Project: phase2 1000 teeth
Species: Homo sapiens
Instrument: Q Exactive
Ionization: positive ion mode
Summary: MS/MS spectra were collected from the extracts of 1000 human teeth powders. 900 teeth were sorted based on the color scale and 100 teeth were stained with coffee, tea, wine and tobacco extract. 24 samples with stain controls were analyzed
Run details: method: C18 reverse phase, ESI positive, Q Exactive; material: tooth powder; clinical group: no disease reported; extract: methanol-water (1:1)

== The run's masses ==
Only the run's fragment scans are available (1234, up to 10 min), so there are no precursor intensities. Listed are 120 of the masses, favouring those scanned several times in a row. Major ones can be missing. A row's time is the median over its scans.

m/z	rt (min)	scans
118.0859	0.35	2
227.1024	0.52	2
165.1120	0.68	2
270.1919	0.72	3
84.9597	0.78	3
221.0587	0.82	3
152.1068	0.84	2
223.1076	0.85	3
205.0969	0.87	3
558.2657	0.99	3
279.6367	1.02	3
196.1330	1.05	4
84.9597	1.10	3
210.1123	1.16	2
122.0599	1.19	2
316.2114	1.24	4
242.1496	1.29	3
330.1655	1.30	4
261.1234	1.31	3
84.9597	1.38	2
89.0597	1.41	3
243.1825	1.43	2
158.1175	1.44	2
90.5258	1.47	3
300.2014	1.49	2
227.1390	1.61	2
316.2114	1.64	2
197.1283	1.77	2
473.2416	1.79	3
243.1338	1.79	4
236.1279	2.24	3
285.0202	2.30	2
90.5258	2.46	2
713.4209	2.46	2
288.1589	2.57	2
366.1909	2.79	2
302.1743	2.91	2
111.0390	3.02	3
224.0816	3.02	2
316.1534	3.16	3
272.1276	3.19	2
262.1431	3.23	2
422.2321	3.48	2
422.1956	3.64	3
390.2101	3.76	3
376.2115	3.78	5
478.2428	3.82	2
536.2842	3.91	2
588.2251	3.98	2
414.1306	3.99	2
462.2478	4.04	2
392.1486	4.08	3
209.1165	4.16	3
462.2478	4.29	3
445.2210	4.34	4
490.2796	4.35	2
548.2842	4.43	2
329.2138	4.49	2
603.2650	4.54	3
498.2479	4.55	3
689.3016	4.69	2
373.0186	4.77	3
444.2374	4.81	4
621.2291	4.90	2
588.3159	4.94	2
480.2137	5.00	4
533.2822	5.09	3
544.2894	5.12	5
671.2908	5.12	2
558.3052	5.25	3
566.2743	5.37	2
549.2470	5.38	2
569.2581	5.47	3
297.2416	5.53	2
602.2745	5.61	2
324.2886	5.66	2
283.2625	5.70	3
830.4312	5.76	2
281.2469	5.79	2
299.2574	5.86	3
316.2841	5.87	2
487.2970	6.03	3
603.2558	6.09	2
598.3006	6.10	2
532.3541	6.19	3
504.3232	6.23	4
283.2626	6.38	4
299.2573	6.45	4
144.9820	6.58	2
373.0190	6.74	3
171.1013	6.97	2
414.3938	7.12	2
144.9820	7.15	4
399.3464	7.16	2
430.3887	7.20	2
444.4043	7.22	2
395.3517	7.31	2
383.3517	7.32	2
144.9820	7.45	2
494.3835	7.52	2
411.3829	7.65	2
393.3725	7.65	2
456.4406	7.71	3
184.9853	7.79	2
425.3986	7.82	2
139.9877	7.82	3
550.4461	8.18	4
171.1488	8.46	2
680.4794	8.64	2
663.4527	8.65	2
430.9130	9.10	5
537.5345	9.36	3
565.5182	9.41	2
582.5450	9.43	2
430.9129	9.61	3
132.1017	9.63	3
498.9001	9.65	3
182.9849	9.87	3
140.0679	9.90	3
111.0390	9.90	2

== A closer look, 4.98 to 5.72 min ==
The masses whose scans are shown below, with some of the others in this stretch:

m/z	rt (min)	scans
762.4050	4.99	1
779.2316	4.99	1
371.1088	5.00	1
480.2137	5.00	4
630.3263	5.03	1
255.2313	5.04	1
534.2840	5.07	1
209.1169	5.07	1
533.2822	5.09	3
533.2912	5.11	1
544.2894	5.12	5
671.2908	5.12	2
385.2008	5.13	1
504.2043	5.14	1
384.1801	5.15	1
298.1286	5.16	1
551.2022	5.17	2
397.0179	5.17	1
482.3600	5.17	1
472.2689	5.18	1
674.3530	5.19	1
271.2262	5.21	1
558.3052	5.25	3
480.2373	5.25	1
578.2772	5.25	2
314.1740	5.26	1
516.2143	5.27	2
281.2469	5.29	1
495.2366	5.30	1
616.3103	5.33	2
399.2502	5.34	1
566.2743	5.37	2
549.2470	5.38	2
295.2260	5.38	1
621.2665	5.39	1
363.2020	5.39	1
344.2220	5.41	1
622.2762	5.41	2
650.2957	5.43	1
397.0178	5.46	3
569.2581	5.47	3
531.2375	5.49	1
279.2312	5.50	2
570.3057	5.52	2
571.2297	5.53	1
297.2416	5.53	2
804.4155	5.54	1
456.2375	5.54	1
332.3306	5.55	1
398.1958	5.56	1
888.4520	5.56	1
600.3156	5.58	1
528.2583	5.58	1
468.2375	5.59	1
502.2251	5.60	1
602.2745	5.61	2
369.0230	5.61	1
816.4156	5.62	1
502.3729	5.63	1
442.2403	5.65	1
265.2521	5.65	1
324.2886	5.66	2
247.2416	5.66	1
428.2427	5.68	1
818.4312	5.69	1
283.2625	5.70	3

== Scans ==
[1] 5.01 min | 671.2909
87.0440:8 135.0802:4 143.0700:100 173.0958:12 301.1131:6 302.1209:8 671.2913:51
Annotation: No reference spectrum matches. Ranked ion formulas (unconfirmed): C32H47O15+ 0.81. Top candidate: [M+H]+ of C32H46O15. Assuming C32H47O15+: assigned ions: 301.1131 C10H21O10+, 173.0958 C12H13O+, 143.0700 C7H11O3+, 135.0802 C9H11O+, 87.0440 C4H7O2+.

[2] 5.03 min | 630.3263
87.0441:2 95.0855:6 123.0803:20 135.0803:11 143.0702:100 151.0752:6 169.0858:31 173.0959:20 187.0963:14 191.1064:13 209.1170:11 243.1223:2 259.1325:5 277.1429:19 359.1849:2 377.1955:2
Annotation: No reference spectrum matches. Ranked ion formulas (unconfirmed): C34H48NO10+ 0.64. Top candidate: [M+NH4]+ of C34H44O10. Assuming C34H48NO10+: peaks explained: 277.1429 C16H21O4+, 259.1325 C16H19O3+, 209.1170 C12H17O3+, 191.1064 C12H15O2+, 187.0963 C9H15O4+, 173.0959 C12H13O+, 169.0858 C9H13O3+, 151.0752 C9H11O2+, 143.0702 C7H11O3+, 135.0803 C9H11O+, 123.0803 C8H11O+, 95.0855 C7H11+.

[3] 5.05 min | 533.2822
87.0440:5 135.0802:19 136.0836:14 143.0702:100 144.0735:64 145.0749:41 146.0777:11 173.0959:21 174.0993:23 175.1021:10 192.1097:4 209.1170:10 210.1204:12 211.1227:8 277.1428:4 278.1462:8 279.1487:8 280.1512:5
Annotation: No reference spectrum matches. No confident formula. Small ions: 143.0702 C7H11O3+, 135.0802 C9H11O+, 87.0440 C4H7O2+.

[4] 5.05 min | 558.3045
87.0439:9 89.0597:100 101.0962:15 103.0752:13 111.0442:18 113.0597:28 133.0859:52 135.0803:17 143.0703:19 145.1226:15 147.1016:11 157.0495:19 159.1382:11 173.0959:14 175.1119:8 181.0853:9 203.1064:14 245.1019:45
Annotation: C31H44NO8+; most likely C31H40O8 as [M+NH4]+. No structure assigned. Confidence 0.92. Class: Benzene and substituted derivatives. A better scan would help confirm this.
Fragment ions:
87.0439 C4H7O2+
101.0962 C6H13O+
103.0752 C5H11O2+
111.0442 C6H7O2+
113.0597 C6H9O2+
135.0803 C9H11O+
143.0703 C7H11O3+
145.1226 C8H17O2+
147.1016 C7H15O3+
157.0495 C7H9O4+
159.1382 C9H19O2+
173.0959 C12H13O+
175.1119 C12H15O+
181.0853 C10H13O3+
203.1064 C13H15O2+
245.1019 C11H17O6+
Ranked candidates for C31H40O8 [M+NH4]+:
C=C(C)C(=O)OCC(O)COc1c(C)cc(Cc2cc(C)c(OCC(O)COC(=O)C(=C)C)c(C)c2)cc1C (0.08)
C=C(C)C(=O)OCC(O)COc1c(C)cc(C)cc1Cc1cc(C)cc(C)c1OCC(O)COC(=O)C(=C)C (0.03)
not listed (0.89)

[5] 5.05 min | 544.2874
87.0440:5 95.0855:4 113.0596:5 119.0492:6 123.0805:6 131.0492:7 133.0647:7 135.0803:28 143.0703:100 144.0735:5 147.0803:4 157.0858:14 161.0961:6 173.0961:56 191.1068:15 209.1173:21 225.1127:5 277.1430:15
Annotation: C30H42NO8+; most likely C30H38O8 as [M+NH4]+. No structure assigned. Confidence 0.87. Class: Benzene and substituted derivatives. A better scan would help confirm this.
Fragment ions:
87.0440 C4H7O2+
95.0855 C7H11+
113.0596 C6H9O2+
119.0492 C8H7O+
123.0805 C8H11O+
131.0492 C9H7O+
133.0647 C9H9O+
135.0803 C9H11O+
143.0703 C7H11O3+
157.0858 C8H13O3+
161.0961 C11H13O+
173.0961 C12H13O+
191.1068 C12H15O2+
209.1173 C12H17O3+
225.1127 C12H17O4+
277.1430 C16H21O4+
Ranked candidates for C30H38O8 [M+NH4]+:
C=C(C)C(=O)OCC(O)COc1ccc(C(C)(C)c2ccc(OCC(O)COC(=O)C(=C)CC)cc2)cc1 (in silico) (0.10)
not listed (0.90)

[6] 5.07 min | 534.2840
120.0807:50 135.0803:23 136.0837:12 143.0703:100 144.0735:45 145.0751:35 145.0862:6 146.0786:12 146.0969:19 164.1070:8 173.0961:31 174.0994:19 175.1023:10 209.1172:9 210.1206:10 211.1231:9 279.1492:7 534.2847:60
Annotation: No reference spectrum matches. No confident formula. Small ions: 164.1070 C10H14NO+, 146.0969 C10H12N+, 145.0862 C7H13O3+, 143.0703 C7H11O3+, 135.0803 C9H11O+, 120.0807 C8H10N+.

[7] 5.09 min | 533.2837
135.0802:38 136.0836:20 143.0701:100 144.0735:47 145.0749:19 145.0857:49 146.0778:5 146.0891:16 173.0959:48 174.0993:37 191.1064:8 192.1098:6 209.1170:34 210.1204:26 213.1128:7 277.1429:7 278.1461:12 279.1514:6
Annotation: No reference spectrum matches. No confident formula. Small ions: 145.0857 C7H13O3+, 143.0701 C7H11O3+, 135.0802 C9H11O+.

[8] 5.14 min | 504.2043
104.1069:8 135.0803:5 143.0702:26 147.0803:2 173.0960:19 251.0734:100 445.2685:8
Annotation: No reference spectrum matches. Ranked ion formulas (unconfirmed): C26H34NO7S+ 0.72. Assuming C26H34NO7S+: assigned ions: 251.0734 C13H15O3S+, 173.0960 C12H13O+, 143.0702 C7H11O3+, 135.0803 C9H11O+, 104.1069 C5H14NO+.

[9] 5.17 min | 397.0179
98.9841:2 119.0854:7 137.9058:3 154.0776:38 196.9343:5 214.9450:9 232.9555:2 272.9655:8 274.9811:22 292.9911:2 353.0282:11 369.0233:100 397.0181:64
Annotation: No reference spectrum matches. Ranked ion formulas (unconfirmed): C19H14BrN2O3+ 0.33. Mass differences fit CO to 369.0233, CO2 to 353.0282. Small ions: 119.0854 C9H11+.

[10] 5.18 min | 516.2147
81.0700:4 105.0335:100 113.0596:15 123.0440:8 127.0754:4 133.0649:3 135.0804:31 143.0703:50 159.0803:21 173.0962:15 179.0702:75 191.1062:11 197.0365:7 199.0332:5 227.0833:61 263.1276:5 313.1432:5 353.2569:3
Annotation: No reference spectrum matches. No confident formula. Small ions: 143.0703 C7H11O3+, 135.0804 C9H11O+, 123.0440 C7H7O2+, 113.0596 C6H9O2+.

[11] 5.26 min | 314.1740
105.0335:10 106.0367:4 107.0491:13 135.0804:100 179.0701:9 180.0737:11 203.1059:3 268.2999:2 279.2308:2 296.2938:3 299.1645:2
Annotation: Tentative composition C19H24NO3+. Confidence 0.80.
Fragment ions:
105.0335 C7H5O+
107.0491 C7H7O+
135.0804 C9H11O+ loss of C10H13NO2
179.0701 C10H11O3+ loss of C9H13N

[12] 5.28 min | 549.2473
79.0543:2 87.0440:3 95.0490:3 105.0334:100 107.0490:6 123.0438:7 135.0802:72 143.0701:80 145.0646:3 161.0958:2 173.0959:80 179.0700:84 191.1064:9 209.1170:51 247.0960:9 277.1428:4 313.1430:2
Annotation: Tentative composition C30H38NaO8+. This ion alone may not settle the call. Confidence 0.53.
Fragment ions:
105.0334 C7H5O+
107.0490 C7H7O+
123.0438 C7H7O2+
135.0802 C9H11O+
143.0701 C7H11O3+
173.0959 C12H13O+
179.0700 C10H11O3+
191.1064 C12H15O2+
209.1170 C12H17O3+
247.0960 C14H15O4+
277.1428 C16H21O4+

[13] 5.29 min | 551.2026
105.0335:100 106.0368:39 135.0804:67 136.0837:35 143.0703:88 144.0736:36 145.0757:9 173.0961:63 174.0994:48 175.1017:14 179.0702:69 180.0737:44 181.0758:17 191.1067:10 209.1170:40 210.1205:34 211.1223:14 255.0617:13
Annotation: Tentatively C=C(C)C(=O)OCC(O)COc1ccc(C(C)(C)c2ccc(OCC(O)COC(=O)C(=C)C)cc2)cc1 or a related isomer (C29H36O8, [M+K]+). This ion alone may not settle the call. Confidence 0.51.
Fragment ions:
105.0335 C7H5O+
135.0804 C9H11O+
143.0703 C7H11O3+
173.0961 C12H13O+
179.0702 C10H11O3+
191.1067 C12H15O2+
209.1170 C12H17O3+
255.0617 C10H16KO5+

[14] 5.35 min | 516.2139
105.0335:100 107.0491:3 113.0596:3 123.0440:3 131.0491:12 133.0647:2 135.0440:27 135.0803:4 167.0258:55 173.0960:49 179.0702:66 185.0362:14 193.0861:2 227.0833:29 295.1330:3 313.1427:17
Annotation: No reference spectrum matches. Ranked ion formulas (unconfirmed): C27H35NO7P+ 0.37.

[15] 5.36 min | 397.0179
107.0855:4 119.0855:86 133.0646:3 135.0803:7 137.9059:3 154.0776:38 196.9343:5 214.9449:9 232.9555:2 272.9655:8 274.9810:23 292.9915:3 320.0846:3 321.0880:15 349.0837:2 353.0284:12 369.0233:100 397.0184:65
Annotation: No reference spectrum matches. Ranked ion formulas (unconfirmed): C19H14BrN2O3+ 0.28. Mass differences fit CO to 369.0233, CO2 to 353.0284. Small ions: 135.0803 C9H11O+, 119.0855 C9H11+.

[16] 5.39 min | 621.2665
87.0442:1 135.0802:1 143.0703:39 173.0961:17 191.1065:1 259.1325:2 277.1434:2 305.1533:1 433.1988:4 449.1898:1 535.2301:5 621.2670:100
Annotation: C33H42NaO10+; most likely C33H42O10 as [M+Na]+. No structure assigned. This ion alone may not settle the call. Confidence 0.89.
Fragment ions:
143.0703 C7H11O3+
173.0961 C12H13O+
259.1325 C16H19O3+
277.1434 C16H21O4+
621.2670 C33H42NaO10+ precursor

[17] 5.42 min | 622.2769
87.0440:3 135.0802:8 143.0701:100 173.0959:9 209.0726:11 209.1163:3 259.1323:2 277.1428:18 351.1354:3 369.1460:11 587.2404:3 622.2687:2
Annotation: C32H45ClNO9+; most likely C32H41ClO9 as [M+NH4]+. No structure assigned. Confidence 0.89. Class: Benzene and substituted derivatives.
Fragment ions:
135.0802 C9H11O+
143.0701 C7H11O3+
173.0959 C12H13O+
209.0726 C12H14ClO+
277.1428 C16H21O4+
369.1460 C19H26ClO5+
Ranked candidates for C32H41ClO9 [M+NH4]+:
C=C(C)C(=O)OCC(O)COc1ccc(C(C)(C)c2ccc(OCC(CCl)OCC(O)COC(=O)C(=C)C)cc2)cc1 (in silico) (0.12)
not listed (0.88)

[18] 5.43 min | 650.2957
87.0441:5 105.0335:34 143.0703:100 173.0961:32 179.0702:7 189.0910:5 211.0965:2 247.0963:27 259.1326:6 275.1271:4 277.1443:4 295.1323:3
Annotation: C36H44NO10+; most likely C36H40O10 as [M+NH4]+. No structure assigned. Confidence 0.74. Class: Benzene and substituted derivatives.
Fragment ions:
87.0441 C4H7O2+
105.0335 C7H5O+
143.0703 C7H11O3+
173.0961 C12H13O+
179.0702 C10H11O3+
189.0910 C12H13O2+
247.0963 C14H15O4+
259.1326 C16H19O3+
275.1271 C16H19O4+
277.1443 C16H21O4+

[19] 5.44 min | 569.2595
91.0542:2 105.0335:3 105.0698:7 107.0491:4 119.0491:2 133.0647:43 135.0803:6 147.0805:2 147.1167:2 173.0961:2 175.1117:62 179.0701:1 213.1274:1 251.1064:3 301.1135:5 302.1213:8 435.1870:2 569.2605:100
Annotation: Tentatively CC1(C)CCc2ccc(CN3CCC(CC4CC4)(C(=O)NCc4cc(C(F)(F)F)cc(C(F)(F)F)c4)C3)cc2O1 or a related isomer (C30H34F6N2O2, [M+H]+). Confidence 0.51.
Fragment ions:
105.0335 C7H5O+
105.0698 C8H9+
107.0491 C7H7O+
133.0647 C9H9O+
135.0803 C9H11O+
175.1117 C12H15O+
251.1064 C17H15O2+
569.2605 C30H35F6N2O2+ precursor

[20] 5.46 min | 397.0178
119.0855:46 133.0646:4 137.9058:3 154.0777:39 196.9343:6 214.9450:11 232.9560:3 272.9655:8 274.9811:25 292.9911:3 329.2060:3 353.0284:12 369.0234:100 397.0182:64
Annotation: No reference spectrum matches. Ranked ion formulas (unconfirmed): C19H14BrN2O3+ 0.33. Mass differences fit CO to 369.0234, CO2 to 353.0284. Small ions: 119.0855 C9H11+.

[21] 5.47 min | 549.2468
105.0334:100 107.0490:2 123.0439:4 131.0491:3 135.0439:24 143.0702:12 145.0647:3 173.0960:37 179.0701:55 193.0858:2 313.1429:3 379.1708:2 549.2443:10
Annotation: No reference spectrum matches. Ranked ion formulas (unconfirmed): C32H37O8+ 0.72. Assuming C32H37O8+: fragment formulas: 179.0701 C10H11O3+, 173.0960 C12H13O+, 143.0702 C7H11O3+, 135.0439 C8H7O2+, 123.0439 C7H7O2+, 105.0334 C7H5O+.

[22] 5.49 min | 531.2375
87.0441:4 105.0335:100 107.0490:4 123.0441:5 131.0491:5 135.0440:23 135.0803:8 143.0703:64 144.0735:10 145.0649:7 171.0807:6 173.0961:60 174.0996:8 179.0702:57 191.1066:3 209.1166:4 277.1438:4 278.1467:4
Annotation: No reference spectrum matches. Ranked ion formulas (unconfirmed): C32H35O7+ 0.64; C20H39N2O14+ 0.14. Assuming C32H35O7+: peaks explained: 179.0702 C10H11O3+, 173.0961 C12H13O+, 171.0807 C12H11O+, 145.0649 C10H9O+, 143.0703 C7H11O3+, 135.0803 C9H11O+, 135.0440 C8H7O2+, 131.0491 C9H7O+, 123.0441 C7H7O2+, 107.0490 C7H7O+, 105.0335 C7H5O+.

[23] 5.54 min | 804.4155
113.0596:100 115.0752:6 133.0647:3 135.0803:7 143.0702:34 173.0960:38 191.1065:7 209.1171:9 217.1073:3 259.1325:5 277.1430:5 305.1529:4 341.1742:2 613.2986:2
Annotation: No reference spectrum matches. No confident formula. Small ions: 143.0702 C7H11O3+, 135.0803 C9H11O+, 115.0752 C6H11O2+, 113.0596 C6H9O2+.

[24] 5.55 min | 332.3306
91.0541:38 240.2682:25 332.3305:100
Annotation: Tentatively Benzyl-dimethyl-tetradecylammonium, CCCCCCCCCCCCCC[N+](C)(C)Cc1ccccc1 or a related isomer (C23H42N, [M]+). Confidence 0.60. Class: Benzene and substituted derivatives.
Fragment ions:
91.0541 C7H7+
240.2682 C16H34N+ loss of C7H8
332.3305 C23H42N+ precursor

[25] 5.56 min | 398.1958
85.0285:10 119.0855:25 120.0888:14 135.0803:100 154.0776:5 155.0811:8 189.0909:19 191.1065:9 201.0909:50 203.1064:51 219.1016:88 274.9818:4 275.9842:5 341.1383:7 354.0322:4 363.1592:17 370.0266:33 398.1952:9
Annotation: C23H28NO5+; most likely C23H24O5 as [M+NH4]+. No structure assigned. Confidence 0.85.
Fragment ions:
85.0285 C4H5O2+
119.0855 C9H11+
135.0803 C9H11O+
189.0909 C12H13O2+
191.1065 C12H15O2+
201.0909 C13H13O2+ loss of C10H15NO3
203.1064 C13H15O2+ loss of C10H13NO3
219.1016 C13H15O3+ loss of C10H13NO2
341.1383 C20H21O5+ loss of C3H7N
363.1592 C23H23O4+ loss of H2O + NH3
398.1952 C23H28NO5+ precursor
Ranked candidates for C23H24O5 [M+NH4]+:
C=C(C)C(=O)Oc1ccc(C(C)(C)c2ccc(OC(=O)C(=C)CO)cc2)cc1 (in silico) (0.10)
not listed (0.90)

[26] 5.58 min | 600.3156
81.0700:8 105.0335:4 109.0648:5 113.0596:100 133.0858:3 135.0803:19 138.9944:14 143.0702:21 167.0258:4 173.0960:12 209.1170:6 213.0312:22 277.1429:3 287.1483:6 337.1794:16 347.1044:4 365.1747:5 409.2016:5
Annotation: Tentative composition C33H46NO9+. Confidence 0.51.
Fragment ions:
81.0700 C6H9+
109.0648 C7H9O+
113.0596 C6H9O2+
135.0803 C9H11O+
143.0702 C7H11O3+
173.0960 C12H13O+
209.1170 C12H17O3+
287.1483 C14H23O6+
337.1794 C22H25O3+
365.1747 C23H25O4+
409.2016 C25H29O5+ loss of C8H17NO4

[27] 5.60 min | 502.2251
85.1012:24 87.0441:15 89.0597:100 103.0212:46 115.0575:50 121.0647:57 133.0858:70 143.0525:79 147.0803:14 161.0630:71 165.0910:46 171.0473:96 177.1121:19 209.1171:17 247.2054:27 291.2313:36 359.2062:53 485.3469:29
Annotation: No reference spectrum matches. Ranked ion formulas (unconfirmed): C27H36NO6S+ 0.64. Assuming C27H36NO6S+: assigned product ions: 291.2313 C19H31O2+, 247.2054 C17H27O+, 209.1171 C12H17O3+, 171.0473 C8H11O2S+, 165.0910 C10H13O2+, 161.0630 C7H13O2S+, 147.0803 C10H11O+, 143.0525 C7H11OS+, 121.0647 C8H9O+, 115.0575 C6H11S+, 103.0212 C4H7OS+, 87.0441 C4H7O2+, 85.1012 C6H13+.

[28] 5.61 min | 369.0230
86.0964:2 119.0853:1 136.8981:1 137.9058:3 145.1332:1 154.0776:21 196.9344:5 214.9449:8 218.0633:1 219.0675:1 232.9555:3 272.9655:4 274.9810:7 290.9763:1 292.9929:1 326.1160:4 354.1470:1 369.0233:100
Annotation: Likely inorganic or metal-containing ion. Confidence 0.80.

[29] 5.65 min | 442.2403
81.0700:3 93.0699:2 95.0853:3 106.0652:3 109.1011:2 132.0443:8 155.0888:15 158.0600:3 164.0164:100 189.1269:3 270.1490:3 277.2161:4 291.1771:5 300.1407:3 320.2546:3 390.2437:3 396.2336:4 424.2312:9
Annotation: Tentative composition C26H36NO3S+. Confidence 0.61.
Fragment ions:
132.0443 C8H6NO+
155.0888 C9H15S+
164.0164 C8H6NOS+
291.1771 C18H27OS+ loss of C8H9NO2
424.2312 C26H34NO2S+ loss of H2O

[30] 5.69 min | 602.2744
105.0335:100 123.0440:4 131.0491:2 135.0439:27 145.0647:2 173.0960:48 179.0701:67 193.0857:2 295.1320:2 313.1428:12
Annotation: Tentative composition C35H40NO8+. Confidence 0.51.
Fragment ions:
105.0335 C7H5O+
135.0439 C8H7O2+
173.0960 C12H13O+
179.0701 C10H11O3+
313.1428 C19H21O4+

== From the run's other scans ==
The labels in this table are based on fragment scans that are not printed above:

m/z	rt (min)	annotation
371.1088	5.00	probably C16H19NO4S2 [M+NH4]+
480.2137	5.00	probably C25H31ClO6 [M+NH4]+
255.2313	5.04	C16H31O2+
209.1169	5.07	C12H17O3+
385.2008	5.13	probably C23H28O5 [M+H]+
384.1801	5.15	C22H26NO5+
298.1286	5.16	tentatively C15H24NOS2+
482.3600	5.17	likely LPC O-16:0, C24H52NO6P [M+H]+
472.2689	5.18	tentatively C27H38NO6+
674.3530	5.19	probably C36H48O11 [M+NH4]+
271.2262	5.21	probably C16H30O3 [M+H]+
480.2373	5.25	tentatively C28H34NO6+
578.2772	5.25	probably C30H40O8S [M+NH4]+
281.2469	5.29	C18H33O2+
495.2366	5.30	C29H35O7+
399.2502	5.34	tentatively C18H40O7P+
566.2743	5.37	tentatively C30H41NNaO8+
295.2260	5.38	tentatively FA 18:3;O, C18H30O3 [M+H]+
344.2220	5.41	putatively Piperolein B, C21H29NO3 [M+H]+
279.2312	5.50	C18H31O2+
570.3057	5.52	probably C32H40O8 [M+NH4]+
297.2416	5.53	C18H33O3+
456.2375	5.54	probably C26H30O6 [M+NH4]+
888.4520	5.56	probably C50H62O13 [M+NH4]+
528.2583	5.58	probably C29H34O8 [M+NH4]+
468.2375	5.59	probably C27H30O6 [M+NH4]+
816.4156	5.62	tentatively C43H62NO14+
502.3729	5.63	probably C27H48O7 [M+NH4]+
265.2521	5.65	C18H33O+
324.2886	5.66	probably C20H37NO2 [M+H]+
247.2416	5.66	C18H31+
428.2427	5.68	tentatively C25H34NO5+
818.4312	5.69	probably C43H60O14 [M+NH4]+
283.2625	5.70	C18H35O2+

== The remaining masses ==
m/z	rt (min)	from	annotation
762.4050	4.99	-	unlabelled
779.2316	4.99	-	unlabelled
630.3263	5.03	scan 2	unlabelled
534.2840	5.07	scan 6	unlabelled
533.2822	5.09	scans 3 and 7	unlabelled
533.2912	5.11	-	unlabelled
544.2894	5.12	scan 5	probably C30H38O8 [M+NH4]+
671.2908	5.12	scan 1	unlabelled
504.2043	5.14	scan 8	unlabelled
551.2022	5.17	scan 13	tentatively C=C(C)C(=O)OCC(O)COc1ccc(C(C)(C)c2ccc(OCC(O)COC(=O)C(=C)C)cc2)cc1 or an isomer, C29H36O8 [M+K]+, usually a lab contaminant
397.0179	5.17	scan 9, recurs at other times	unlabelled (perhaps background, or a peak's tail)
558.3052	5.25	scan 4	probably C31H40O8 [M+NH4]+
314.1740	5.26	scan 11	tentatively C19H24NO3+
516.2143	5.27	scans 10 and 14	unlabelled
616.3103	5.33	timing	probably [M+NH4]+ of the molecule that gives 621.2665 (C33H42O10)
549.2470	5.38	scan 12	tentatively C30H38NaO8+
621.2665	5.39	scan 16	probably C33H42O10 [M+Na]+
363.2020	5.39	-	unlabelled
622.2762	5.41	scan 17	probably C32H41ClO9 [M+NH4]+
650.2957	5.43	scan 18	probably C36H40O10 [M+NH4]+
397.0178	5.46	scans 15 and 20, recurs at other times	unlabelled (perhaps background, or a peak's tail)
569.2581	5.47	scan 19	tentatively CC1(C)CCc2ccc(CN3CCC(CC4CC4)(C(=O)NCc4cc(C(F)(F)F)cc(C(F)(F)F)c4)C3)cc2O1 or an isomer, C30H34F6N2O2 [M+H]+
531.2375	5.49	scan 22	unlabelled
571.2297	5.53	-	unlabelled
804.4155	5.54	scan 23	unlabelled
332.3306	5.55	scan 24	tentatively Benzyl-dimethyl-tetradecylammonium or an isomer, C23H42N [M]+, usually a lab contaminant
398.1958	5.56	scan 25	probably C23H24O5 [M+NH4]+
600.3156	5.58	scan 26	tentatively C33H46NO9+
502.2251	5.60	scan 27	unlabelled
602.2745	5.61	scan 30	tentatively C35H40NO8+
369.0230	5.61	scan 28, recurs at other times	probably an inorganic or metal-containing ion (perhaps background, or a peak's tail)
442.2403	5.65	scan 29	tentatively C26H36NO3S+

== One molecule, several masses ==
- At 5.39 min, 2 masses probably come from one molecule, C33H42O10: 621.2665 [M+Na]+ and 616.3103 [M+NH4]+.